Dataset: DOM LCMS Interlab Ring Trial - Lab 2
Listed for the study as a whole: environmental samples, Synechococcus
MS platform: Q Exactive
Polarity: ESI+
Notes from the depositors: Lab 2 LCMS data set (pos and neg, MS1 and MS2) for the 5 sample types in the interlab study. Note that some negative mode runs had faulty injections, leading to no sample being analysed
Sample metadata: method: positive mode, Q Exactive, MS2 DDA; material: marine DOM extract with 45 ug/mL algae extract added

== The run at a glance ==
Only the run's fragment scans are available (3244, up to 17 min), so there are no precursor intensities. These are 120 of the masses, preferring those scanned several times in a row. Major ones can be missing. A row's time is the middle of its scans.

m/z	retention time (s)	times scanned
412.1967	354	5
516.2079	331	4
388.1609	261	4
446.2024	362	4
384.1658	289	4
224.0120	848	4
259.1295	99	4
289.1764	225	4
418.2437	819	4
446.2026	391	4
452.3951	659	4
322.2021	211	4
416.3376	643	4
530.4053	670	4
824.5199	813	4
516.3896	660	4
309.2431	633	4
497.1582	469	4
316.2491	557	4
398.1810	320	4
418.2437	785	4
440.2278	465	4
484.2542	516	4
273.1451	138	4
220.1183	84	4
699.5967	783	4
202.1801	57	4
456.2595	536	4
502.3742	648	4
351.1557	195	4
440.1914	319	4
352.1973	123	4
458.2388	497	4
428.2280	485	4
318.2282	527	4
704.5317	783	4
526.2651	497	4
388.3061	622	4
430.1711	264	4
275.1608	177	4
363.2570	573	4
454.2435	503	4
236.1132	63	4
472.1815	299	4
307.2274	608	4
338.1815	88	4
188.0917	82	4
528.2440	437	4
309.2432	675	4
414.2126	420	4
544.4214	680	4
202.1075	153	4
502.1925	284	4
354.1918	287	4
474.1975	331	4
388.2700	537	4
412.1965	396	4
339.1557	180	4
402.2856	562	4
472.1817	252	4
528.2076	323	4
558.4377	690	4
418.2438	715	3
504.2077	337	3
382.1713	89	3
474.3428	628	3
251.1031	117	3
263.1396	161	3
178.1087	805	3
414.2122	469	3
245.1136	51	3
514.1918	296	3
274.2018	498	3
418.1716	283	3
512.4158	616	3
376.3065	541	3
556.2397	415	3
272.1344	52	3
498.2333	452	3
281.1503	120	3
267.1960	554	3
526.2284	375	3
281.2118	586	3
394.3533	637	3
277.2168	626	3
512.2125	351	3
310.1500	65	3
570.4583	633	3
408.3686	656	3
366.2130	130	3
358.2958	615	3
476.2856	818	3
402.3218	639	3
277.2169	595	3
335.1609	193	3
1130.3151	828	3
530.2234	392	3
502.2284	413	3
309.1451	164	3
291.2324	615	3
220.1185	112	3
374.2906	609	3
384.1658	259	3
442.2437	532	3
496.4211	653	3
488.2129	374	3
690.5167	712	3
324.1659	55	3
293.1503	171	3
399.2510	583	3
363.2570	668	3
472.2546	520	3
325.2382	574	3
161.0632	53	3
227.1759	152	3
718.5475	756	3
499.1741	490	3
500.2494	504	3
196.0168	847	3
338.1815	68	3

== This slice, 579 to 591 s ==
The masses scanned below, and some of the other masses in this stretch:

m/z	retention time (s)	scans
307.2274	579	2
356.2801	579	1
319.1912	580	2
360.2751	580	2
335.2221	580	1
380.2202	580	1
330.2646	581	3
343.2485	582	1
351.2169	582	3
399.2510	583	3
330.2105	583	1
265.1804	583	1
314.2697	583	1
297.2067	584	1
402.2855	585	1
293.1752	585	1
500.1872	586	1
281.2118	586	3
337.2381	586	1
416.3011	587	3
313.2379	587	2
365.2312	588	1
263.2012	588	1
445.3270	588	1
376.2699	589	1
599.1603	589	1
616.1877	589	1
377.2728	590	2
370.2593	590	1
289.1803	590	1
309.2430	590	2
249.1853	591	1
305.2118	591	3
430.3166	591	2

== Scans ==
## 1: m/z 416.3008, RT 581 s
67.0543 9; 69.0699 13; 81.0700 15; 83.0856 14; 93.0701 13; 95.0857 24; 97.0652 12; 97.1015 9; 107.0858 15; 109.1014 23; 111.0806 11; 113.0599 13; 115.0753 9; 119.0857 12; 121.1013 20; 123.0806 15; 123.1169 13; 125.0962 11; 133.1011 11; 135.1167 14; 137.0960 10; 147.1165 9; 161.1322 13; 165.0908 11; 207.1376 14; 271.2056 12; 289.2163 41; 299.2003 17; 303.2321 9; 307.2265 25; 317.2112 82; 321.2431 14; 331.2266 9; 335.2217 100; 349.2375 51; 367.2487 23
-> C22H42NO6+; most likely C22H38O6 as [M+NH4]+. No structure assigned. Estimated probability 0.98.
Peak formulas, by exact mass: 67.0543: C5H7+; 69.0699: C5H9+; 81.0700: C6H9+; 83.0856: C6H11+; 93.0701: C7H9+; 95.0857: C7H11+; 97.0652: C6H9O+; 97.1015: C7H13+; 107.0858: C8H11+; 109.1014: C8H13+; 111.0806: C7H11O+; 113.0599: C6H9O2+; 115.0753: C6H11O2+; 119.0857: C9H11+; 121.1013: C9H13+; 123.1169: C9H15+; 125.0962: C8H13O+; 133.1011: C10H13+; 135.1167: C10H15+; 137.0960: C9H13O+; 147.1165: C11H15+; 161.1322: C12H17+; 165.0908: C10H13O2+; 207.1376: C13H19O2+; 271.2056: C19H27O+; 289.2163: C19H29O2+; 299.2003: C20H27O2+; 303.2321: C20H31O2+; 307.2265: C19H31O3+; 317.2112: C20H29O3+; 321.2431: C20H33O3+; 331.2266: C21H31O3+; 335.2217: C20H31O4+; 349.2375: C21H33O4+; 367.2487: C21H35O5+

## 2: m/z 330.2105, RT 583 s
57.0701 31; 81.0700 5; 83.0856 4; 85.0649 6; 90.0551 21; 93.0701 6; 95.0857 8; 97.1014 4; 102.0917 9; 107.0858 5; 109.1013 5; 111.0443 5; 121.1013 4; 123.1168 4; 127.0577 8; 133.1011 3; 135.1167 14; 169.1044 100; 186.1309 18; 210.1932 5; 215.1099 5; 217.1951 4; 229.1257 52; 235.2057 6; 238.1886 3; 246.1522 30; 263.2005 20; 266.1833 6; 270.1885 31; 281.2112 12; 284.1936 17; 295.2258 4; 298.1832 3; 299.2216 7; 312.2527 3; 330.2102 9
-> C17H32NO3S+; most likely C17H31NO3S as [M+H]+. No structure assigned. Estimated probability 0.90.
Peak formulas, by exact mass: 57.0701: C4H9+; 81.0700: C6H9+; 85.0649: C5H9O+; 90.0551: C3H8NO2+; 93.0701: C7H9+; 95.0857: C7H11+; 102.0917: C5H12NO+; 107.0858: C8H11+; 109.1013: C8H13+; 111.0443: C6H7O2+; 123.1168: C9H15+; 127.0577: C7H11S+; 135.1167: C10H15+; 169.1044: C10H17S+; 186.1309: C10H20NS+; 215.1099: C11H19O2S+; 229.1257: C12H21O2S+; 235.2057: C16H27O+ loss of CH5NO2S; 246.1522: C12H24NO2S+ loss of C5H8O; 263.2005: C17H27O2+; 270.1885: C15H28NOS+ loss of C2H4O2; 281.2112: C17H29O3+ loss of H3NS; 330.2102: C17H32NO3S+ (precursor)

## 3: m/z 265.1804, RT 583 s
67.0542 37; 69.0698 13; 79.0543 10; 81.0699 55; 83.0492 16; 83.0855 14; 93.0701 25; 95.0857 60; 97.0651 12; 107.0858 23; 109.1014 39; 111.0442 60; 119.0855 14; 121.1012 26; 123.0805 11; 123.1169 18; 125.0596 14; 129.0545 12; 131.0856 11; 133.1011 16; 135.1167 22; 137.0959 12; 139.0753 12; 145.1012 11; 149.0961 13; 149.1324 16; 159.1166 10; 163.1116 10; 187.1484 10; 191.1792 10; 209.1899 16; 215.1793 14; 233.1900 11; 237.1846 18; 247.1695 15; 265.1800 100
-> Ion formula C16H25O3+; adduct and structure open. Estimated probability 0.99.
Peak formulas, by exact mass: 67.0542: C5H7+; 69.0698: C5H9+; 79.0543: C6H7+; 81.0699: C6H9+; 83.0492: C5H7O+; 83.0855: C6H11+; 93.0701: C7H9+; 95.0857: C7H11+; 97.0651: C6H9O+; 107.0858: C8H11+; 109.1014: C8H13+; 111.0442: C6H7O2+; 119.0855: C9H11+; 121.1012: C9H13+; 123.1169: C9H15+; 125.0596: C7H9O2+; 129.0545: C6H9O3+; 131.0856: C10H11+; 133.1011: C10H13+; 135.1167: C10H15+; 137.0959: C9H13O+; 139.0753: C8H11O2+; 145.1012: C11H13+; 149.0961: C10H13O+; 149.1324: C11H17+; 159.1166: C12H15+; 163.1116: C11H15O+; 187.1484: C14H19+ loss of C2H6O3; 191.1792: C14H23+ loss of C2H2O3; 209.1899: C14H25O+ loss of C2O2; 237.1846: C15H25O2+ loss of CO; 247.1695: C16H23O2+ loss of H2O; 265.1800: C16H25O3+ (precursor)

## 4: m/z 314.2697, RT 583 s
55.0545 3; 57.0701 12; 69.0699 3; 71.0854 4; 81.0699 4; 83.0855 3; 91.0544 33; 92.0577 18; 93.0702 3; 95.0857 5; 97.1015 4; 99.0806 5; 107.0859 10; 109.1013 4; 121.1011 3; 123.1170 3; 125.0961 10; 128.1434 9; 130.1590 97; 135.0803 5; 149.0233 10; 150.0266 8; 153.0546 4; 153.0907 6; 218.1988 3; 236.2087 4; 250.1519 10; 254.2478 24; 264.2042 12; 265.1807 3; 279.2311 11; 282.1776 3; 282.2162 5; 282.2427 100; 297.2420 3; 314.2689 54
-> C18H36NO3+; most likely C18H35NO3 as [M+H]+. No structure assigned. Estimated probability 0.89.
Peak formulas, by exact mass: 57.0701: C4H9+; 71.0854: C5H11+; 81.0699: C6H9+; 91.0544: C7H7+; 95.0857: C7H11+; 97.1015: C7H13+; 99.0806: C6H11O+; 107.0859: C8H11+; 109.1013: C8H13+; 125.0961: C8H13O+; 128.1434: C8H18N+; 130.1590: C8H20N+; 135.0803: C9H11O+; 153.0907: C9H13O2+; 254.2478: C16H32NO+ loss of C2H4O2; 279.2311: C18H31O2+ loss of H2O + NH3; 282.2427: C17H32NO2+ loss of CH4O; 314.2689: C18H36NO3+ (precursor)

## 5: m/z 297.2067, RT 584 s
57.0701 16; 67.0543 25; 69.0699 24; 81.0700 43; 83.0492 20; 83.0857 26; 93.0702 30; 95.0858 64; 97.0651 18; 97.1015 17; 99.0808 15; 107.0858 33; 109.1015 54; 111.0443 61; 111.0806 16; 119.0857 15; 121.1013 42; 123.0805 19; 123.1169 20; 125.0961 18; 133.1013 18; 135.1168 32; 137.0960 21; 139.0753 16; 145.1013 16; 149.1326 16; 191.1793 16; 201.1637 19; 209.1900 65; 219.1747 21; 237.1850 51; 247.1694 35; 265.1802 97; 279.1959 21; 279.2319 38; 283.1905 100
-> Ion formula C17H29O4+; adduct and structure open. Estimated probability 0.97.
Peak formulas, by exact mass: 57.0701: C4H9+; 67.0543: C5H7+; 69.0699: C5H9+; 81.0700: C6H9+; 83.0492: C5H7O+; 83.0857: C6H11+; 93.0702: C7H9+; 95.0858: C7H11+; 97.0651: C6H9O+; 97.1015: C7H13+; 99.0808: C6H11O+; 107.0858: C8H11+; 109.1015: C8H13+; 111.0443: C6H7O2+; 111.0806: C7H11O+; 119.0857: C9H11+; 121.1013: C9H13+; 123.1169: C9H15+; 125.0961: C8H13O+; 133.1013: C10H13+; 135.1168: C10H15+; 137.0960: C9H13O+; 139.0753: C8H11O2+; 145.1013: C11H13+; 149.1326: C11H17+; 191.1793: C14H23+; 201.1637: C15H21+; 209.1900: C14H25O+ loss of C3H4O3; 219.1747: C15H23O+ loss of C2H6O3; 237.1850: C15H25O2+ loss of C2H4O2; 247.1694: C16H23O2+; 265.1802: C16H25O3+ loss of CH4O; 279.1959: C17H27O3+ loss of H2O; 283.1905: C16H27O4+ loss of CH2

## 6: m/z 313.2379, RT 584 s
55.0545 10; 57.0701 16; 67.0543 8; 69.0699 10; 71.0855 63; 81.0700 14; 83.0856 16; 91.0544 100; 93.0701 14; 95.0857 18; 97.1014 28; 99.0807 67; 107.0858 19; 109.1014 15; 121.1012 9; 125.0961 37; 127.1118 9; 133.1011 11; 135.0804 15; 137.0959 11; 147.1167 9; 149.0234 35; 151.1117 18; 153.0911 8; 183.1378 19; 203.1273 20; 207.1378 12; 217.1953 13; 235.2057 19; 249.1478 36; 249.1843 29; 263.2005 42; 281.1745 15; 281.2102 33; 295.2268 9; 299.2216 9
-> Ion formula C18H33O4+; adduct and structure open. Estimated probability 1.00.
Peak formulas, by exact mass: 55.0545: C4H7+; 57.0701: C4H9+; 67.0543: C5H7+; 69.0699: C5H9+; 71.0855: C5H11+; 81.0700: C6H9+; 83.0856: C6H11+; 91.0544: C7H7+; 93.0701: C7H9+; 95.0857: C7H11+; 97.1014: C7H13+; 99.0807: C6H11O+; 107.0858: C8H11+; 109.1014: C8H13+; 121.1012: C9H13+; 125.0961: C8H13O+; 127.1118: C8H15O+; 133.1011: C10H13+; 135.0804: C9H11O+; 137.0959: C9H13O+; 147.1167: C11H15+; 151.1117: C10H15O+; 153.0911: C9H13O2+; 183.1378: C11H19O2+; 203.1273: C10H19O4+; 217.1953: C16H25+; 235.2057: C16H27O+ loss of C2H6O3; 249.1843: C16H25O2+; 263.2005: C17H27O2+; 281.2102: C17H29O3+ loss of CH4O; 295.2268: C18H31O3+ loss of H2O; 299.2216: C17H31O4+ loss of CH2

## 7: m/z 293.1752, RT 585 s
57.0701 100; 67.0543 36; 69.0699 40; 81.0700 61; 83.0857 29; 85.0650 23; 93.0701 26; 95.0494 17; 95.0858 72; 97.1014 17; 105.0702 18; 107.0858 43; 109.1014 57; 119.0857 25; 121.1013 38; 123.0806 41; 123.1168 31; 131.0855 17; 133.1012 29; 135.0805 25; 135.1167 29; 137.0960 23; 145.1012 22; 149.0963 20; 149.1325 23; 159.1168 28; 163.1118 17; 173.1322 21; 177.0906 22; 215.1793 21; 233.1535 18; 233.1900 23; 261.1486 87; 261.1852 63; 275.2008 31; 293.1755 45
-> Ion formula C17H25O4+; adduct and structure open. Estimated probability 0.99.
Peak formulas, by exact mass: 57.0701: C4H9+; 67.0543: C5H7+; 69.0699: C5H9+; 81.0700: C6H9+; 83.0857: C6H11+; 85.0650: C5H9O+; 93.0701: C7H9+; 95.0494: C6H7O+; 95.0858: C7H11+; 97.1014: C7H13+; 105.0702: C8H9+; 107.0858: C8H11+; 109.1014: C8H13+; 119.0857: C9H11+; 121.1013: C9H13+; 123.1168: C9H15+; 131.0855: C10H11+; 133.1012: C10H13+; 135.0805: C9H11O+; 135.1167: C10H15+; 137.0960: C9H13O+; 145.1012: C11H13+; 149.0963: C10H13O+; 149.1325: C11H17+; 159.1168: C12H15+; 163.1118: C11H15O+; 173.1322: C13H17+; 177.0906: C11H13O2+; 215.1793: C16H23+ loss of CH2O4; 233.1535: C15H21O2+ loss of C2H4O2; 261.1486: C16H21O3+ loss of CH4O; 293.1755: C17H25O4+ (precursor)

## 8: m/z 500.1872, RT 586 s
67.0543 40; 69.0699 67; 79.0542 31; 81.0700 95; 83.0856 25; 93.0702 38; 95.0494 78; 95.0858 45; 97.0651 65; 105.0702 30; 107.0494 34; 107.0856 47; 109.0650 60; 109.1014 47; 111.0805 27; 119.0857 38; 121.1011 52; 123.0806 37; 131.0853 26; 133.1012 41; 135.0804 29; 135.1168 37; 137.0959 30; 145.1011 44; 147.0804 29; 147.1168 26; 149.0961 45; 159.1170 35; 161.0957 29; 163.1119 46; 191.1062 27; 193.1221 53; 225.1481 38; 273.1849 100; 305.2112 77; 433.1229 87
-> Candidate ion formulas, none certain: C33H26NO4+ 0.53; C21H30N3O11+ 0.12. Under C33H26NO4+: fragment formulas: 433.1229 C32H17O2+, 191.1062 C12H15O2+, 163.1119 C11H15O+, 161.0957 C11H13O+, 159.1170 C12H15+, 149.0961 C10H13O+, 147.1168 C11H15+, 147.0804 C10H11O+, 145.1011 C11H13+, 137.0959 C9H13O+, 135.0804 C9H11O+, 133.1012 C10H13+, 131.0853 C10H11+, 121.1011 C9H13+, 119.0857 C9H11+, 111.0805 C7H11O+, 109.1014 C8H13+, 109.0650 C7H9O+, 107.0856 C8H11+, 107.0494 C7H7O+, 105.0702 C8H9+, 97.0651 C6H9O+, 95.0858 C7H11+, 95.0494 C6H7O+, 93.0702 C7H9+, 83.0856 C6H11+, 81.0700 C6H9+, 79.0542 C6H7+, 69.0699 C5H9+, 67.0543 C5H7+. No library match.

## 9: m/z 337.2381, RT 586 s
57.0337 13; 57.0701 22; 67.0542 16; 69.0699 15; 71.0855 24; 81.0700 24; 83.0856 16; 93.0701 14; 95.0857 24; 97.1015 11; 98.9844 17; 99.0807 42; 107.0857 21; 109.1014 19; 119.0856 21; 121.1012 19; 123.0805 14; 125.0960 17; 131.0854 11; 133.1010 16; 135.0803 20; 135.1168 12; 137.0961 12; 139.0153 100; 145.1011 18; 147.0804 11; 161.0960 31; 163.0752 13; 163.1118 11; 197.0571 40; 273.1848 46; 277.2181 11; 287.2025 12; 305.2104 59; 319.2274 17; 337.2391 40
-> C20H33O4+; most likely C20H32O4 as [M+H]+. No structure assigned. Estimated probability 0.71.
Peak formulas, by exact mass: 57.0337: C3H5O+; 57.0701: C4H9+; 67.0542: C5H7+; 69.0699: C5H9+; 71.0855: C5H11+; 81.0700: C6H9+; 83.0856: C6H11+; 93.0701: C7H9+; 95.0857: C7H11+; 97.1015: C7H13+; 99.0807: C6H11O+; 107.0857: C8H11+; 109.1014: C8H13+; 119.0856: C9H11+; 121.1012: C9H13+; 125.0960: C8H13O+; 131.0854: C10H11+; 133.1010: C10H13+; 135.0803: C9H11O+; 135.1168: C10H15+; 137.0961: C9H13O+; 145.1011: C11H13+; 147.0804: C10H11O+; 161.0960: C11H13O+; 163.0752: C10H11O2+; 163.1118: C11H15O+; 273.1848: C18H25O2+; 305.2104: C19H29O3+ loss of CH4O; 319.2274: C20H31O3+ loss of H2O; 337.2391: C20H33O4+ (precursor)

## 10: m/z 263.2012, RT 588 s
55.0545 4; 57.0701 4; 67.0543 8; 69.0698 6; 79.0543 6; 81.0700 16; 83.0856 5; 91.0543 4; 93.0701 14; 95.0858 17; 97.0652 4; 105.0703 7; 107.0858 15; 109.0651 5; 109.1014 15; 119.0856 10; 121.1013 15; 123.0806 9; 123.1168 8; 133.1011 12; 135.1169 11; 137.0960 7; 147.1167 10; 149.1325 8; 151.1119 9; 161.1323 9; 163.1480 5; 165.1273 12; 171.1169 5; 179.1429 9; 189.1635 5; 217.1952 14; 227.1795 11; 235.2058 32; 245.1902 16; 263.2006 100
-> Ion formula C17H27O2+; adduct and structure open. Estimated probability 1.00.
Peak formulas, by exact mass: 55.0545: C4H7+; 57.0701: C4H9+; 67.0543: C5H7+; 69.0698: C5H9+; 79.0543: C6H7+; 81.0700: C6H9+; 83.0856: C6H11+; 91.0543: C7H7+; 93.0701: C7H9+; 95.0858: C7H11+; 97.0652: C6H9O+; 105.0703: C8H9+; 107.0858: C8H11+; 109.0651: C7H9O+; 109.1014: C8H13+; 119.0856: C9H11+; 121.1013: C9H13+; 123.1168: C9H15+; 133.1011: C10H13+; 135.1169: C10H15+; 137.0960: C9H13O+; 147.1167: C11H15+; 149.1325: C11H17+; 151.1119: C10H15O+; 161.1323: C12H17+; 163.1480: C12H19+; 165.1273: C11H17O+ loss of C6H10O; 179.1429: C12H19O+ loss of C5H8O; 189.1635: C14H21+ loss of C3H6O2; 217.1952: C16H25+ loss of CH2O2; 227.1795: C17H23+ loss of 2 H2O; 235.2058: C16H27O+ loss of CO; 245.1902: C17H25O+ loss of H2O; 263.2006: C17H27O2+ (precursor)

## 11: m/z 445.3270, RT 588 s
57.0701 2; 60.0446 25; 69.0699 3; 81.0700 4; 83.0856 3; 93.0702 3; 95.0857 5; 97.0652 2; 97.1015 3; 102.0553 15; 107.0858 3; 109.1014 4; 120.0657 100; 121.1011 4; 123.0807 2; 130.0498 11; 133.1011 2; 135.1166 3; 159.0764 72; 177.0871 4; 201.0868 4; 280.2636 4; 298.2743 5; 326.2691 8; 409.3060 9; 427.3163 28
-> C23H45N2O6+; most likely C23H44N2O6 as [M+H]+. No structure assigned. Estimated probability 0.99.
Peak formulas, by exact mass: 60.0446: C2H6NO+; 95.0857: C7H11+; 102.0553: C4H8NO2+; 109.1014: C8H13+; 120.0657: C4H10NO3+; 130.0498: C5H8NO3+; 159.0764: C6H11N2O3+; 280.2636: C18H34NO+; 298.2743: C18H36NO2+; 326.2691: C19H36NO3+; 409.3060: C23H41N2O4+ loss of 2 H2O; 427.3163: C23H43N2O5+ loss of H2O

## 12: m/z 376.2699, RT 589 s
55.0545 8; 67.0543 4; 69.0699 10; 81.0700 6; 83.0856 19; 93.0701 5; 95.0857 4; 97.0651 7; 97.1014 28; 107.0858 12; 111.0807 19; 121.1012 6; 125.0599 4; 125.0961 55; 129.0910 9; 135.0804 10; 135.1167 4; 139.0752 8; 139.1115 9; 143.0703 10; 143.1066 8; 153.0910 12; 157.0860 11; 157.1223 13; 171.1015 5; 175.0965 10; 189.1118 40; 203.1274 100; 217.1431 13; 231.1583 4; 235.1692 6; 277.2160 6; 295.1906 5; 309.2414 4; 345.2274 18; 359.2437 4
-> Ion formula C19H38NO6+; adduct and structure open. Estimated probability 1.00.
Peak formulas, by exact mass: 55.0545: C4H7+; 69.0699: C5H9+; 81.0700: C6H9+; 83.0856: C6H11+; 93.0701: C7H9+; 95.0857: C7H11+; 97.0651: C6H9O+; 97.1014: C7H13+; 107.0858: C8H11+; 111.0807: C7H11O+; 121.1012: C9H13+; 125.0599: C7H9O2+; 125.0961: C8H13O+; 129.0910: C7H13O2+; 135.0804: C9H11O+; 135.1167: C10H15+; 139.0752: C8H11O2+; 139.1115: C9H15O+; 143.0703: C7H11O3+; 143.1066: C8H15O2+; 153.0910: C9H13O2+; 157.0860: C8H13O3+; 157.1223: C9H17O2+; 171.1015: C9H15O3+; 175.0965: C8H15O4+; 189.1118: C9H17O4+; 203.1274: C10H19O4+; 217.1431: C11H21O4+; 277.2160: C18H29O2+; 295.1906: C17H27O4+; 345.2274: C18H33O6+ loss of CH5N; 359.2437: C19H35O6+ loss of NH3

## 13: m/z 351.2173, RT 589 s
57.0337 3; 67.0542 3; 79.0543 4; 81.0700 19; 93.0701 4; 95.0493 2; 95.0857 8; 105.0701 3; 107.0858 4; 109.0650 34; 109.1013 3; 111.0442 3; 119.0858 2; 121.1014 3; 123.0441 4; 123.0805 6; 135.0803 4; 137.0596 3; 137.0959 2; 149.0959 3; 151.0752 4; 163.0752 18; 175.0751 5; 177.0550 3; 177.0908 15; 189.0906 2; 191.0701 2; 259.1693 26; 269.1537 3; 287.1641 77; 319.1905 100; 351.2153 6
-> C20H31O5+; most likely C20H30O5 as [M+H]+. No structure assigned. Estimated probability 0.84.
Peak formulas, by exact mass: 81.0700: C6H9+; 93.0701: C7H9+; 95.0857: C7H11+; 109.0650: C7H9O+; 123.0441: C7H7O2+; 151.0752: C9H11O2+; 163.0752: C10H11O2+; 175.0751: C11H11O2+; 177.0908: C11H13O2+; 259.1693: C17H23O2+ loss of C3H8O3; 287.1641: C18H23O3+; 319.1905: C19H27O4+ loss of CH4O; 351.2153: C20H31O5+ (precursor)

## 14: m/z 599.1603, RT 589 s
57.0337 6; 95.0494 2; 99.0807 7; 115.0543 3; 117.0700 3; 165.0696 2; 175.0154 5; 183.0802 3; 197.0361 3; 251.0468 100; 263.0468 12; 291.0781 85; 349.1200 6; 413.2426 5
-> C30H33O9P2+; most likely C30H32O9P2 as [M+H]+. No structure assigned. Estimated probability 0.98.
Structure candidates for C30H32O9P2 [M+H]+, most likely first: 11% CC(COP(=O)(Oc1ccccc1)Oc1ccccc1)OC(C)COP(=O)(Oc1ccccc1)Oc1ccccc1; 6% O=P(OCCCOCCCOP(=O)(Oc1ccccc1)Oc1ccccc1)(Oc1ccccc1)Oc1ccccc1 (in silico); 4% CC(COCC(C)OP(=O)(Oc1ccccc1)Oc1ccccc1)OP(=O)(Oc1ccccc1)Oc1ccccc1 (in silico); 79% none of these
Peak formulas, by exact mass: 57.0337: C3H5O+; 99.0807: C6H11O+; 175.0154: C6H8O4P+; 251.0468: C12H12O4P+; 263.0468: C13H12O4P+; 291.0781: C15H16O4P+; 349.1200: C18H22O5P+

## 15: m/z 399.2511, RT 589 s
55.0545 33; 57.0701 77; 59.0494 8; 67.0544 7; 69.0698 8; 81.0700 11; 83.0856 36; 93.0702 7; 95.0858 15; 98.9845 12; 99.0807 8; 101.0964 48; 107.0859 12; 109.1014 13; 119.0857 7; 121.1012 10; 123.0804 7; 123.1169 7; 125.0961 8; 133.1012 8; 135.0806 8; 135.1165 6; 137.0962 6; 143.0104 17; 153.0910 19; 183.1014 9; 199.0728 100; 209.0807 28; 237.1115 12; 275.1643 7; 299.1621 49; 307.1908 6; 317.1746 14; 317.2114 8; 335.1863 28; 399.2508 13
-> Likely Tri(butoxyethyl)phosphate, CCCCOCCOP(=O)(OCCOCCCC)OCCOCCCC (C18H39O7P, [M+H]+). Estimated probability 0.89.
Structure candidates for C18H39O7P [M+H]+, most likely first: 89% Tri(butoxyethyl)phosphate, CCCCOCCOP(=O)(OCCOCCCC)OCCOCCCC; 11% none of these
Peak formulas, by exact mass: 55.0545: C4H7+; 57.0701: C4H9+ (piece *CCCC); 59.0494: C3H7O+; 67.0544: C5H7+; 69.0698: C5H9+; 81.0700: C6H9+; 83.0856: C6H11+; 93.0702: C7H9+; 95.0858: C7H11+; 98.9845: H4O4P+; 99.0807: C6H11O+; 101.0964: C6H13O+ (piece *CCOCCCC); 107.0859: C8H11+; 109.1014: C8H13+; 119.0857: C9H11+; 121.1012: C9H13+; 123.1169: C9H15+; 125.0961: C8H13O+; 133.1012: C10H13+; 135.0806: C9H11O+; 135.1165: C10H15+; 137.0962: C9H13O+; 143.0104: C2H8O5P+; 153.0910: C9H13O2+; 183.1014: C10H15O3+; 199.0728: C6H16O5P+; 299.1621: C12H28O6P+ (piece *OP(=O)(OCCOCCCC)OCCOCCCC); 399.2508: C18H40O7P+ (precursor)

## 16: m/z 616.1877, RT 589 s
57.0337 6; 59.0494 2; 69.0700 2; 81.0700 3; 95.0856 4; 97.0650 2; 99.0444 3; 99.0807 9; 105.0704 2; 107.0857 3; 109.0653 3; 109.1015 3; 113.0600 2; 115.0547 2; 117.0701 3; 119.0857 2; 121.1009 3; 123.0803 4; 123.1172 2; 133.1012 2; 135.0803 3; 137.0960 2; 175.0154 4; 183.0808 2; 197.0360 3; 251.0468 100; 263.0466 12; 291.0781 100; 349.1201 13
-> Elutes with scan 14, and the two masses fit one molecule, C30H32O9P2, as [M+H]+ there and [M+NH4]+ here. Tentatively CC(COP(=O)(Oc1ccccc1)Oc1ccccc1)OC(C)COP(=O)(Oc1ccccc1)Oc1ccccc1 or a related isomer (C30H32O9P2, [M+NH4]+). Estimated probability 0.50. Likely class: Organic phosphoric acids and derivatives.
Structure candidates for C30H32O9P2 [M+NH4]+, most likely first: 11% CC(COP(=O)(Oc1ccccc1)Oc1ccccc1)OC(C)COP(=O)(Oc1ccccc1)Oc1ccccc1; 8% O=P(OCCCOCCCOP(=O)(Oc1ccccc1)Oc1ccccc1)(Oc1ccccc1)Oc1ccccc1 (in silico); 7% CC(COCC(C)OP(=O)(Oc1ccccc1)Oc1ccccc1)OP(=O)(Oc1ccccc1)Oc1ccccc1 (in silico); 74% none of these
Peak formulas, by exact mass: 57.0337: C3H5O+; 99.0807: C6H11O+; 175.0154: C6H8O4P+; 251.0468: C12H12O4P+; 263.0466: C13H12O4P+; 291.0781: C15H16O4P+; 349.1201: C18H22O5P+

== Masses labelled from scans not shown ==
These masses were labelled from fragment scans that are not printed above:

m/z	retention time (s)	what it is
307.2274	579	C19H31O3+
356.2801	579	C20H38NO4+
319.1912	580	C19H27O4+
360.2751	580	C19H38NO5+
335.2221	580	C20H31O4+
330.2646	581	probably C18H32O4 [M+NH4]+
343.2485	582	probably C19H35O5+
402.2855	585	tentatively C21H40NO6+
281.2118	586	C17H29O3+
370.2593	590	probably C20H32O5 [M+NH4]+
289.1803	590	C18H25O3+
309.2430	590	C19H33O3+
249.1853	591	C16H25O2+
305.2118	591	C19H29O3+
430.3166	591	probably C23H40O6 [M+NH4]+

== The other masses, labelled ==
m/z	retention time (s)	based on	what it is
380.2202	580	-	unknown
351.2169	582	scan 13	probably C20H30O5 [M+H]+
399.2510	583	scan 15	likely Tri(butoxyethyl)phosphate, C18H39O7P [M+H]+, usually a lab contaminant
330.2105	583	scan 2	probably C17H31NO3S [M+H]+
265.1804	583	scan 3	C16H25O3+
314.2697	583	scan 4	probably C18H35NO3 [M+H]+
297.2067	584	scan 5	C17H29O4+
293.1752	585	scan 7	C17H25O4+
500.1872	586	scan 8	unknown
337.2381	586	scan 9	probably C20H32O4 [M+H]+
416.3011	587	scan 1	probably C22H38O6 [M+NH4]+
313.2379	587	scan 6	C18H33O4+
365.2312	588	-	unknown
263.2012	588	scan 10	C17H27O2+
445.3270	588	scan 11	probably C23H44N2O6 [M+H]+
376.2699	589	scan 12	C19H38NO6+
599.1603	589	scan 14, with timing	probably [M+H]+ of the molecule that gives 616.1877 (C30H32O9P2), usually a lab contaminant
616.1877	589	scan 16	tentatively CC(COP(=O)(Oc1ccccc1)Oc1ccccc1)OC(C)COP(=O)(Oc1ccccc1)Oc1ccccc1 or an isomer, C30H32O9P2 [M+NH4]+, usually a lab contaminant
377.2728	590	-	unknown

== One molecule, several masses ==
- At 589 s, 2 masses probably come from one molecule, tentatively CC(COP(=O)(Oc1ccccc1)Oc1ccccc1)OC(C)COP(=O)(Oc1ccccc1)Oc1ccccc1 or an isomer (C30H32O9P2), usually a lab contaminant: 616.1877 [M+NH4]+ and 599.1603 [M+H]+.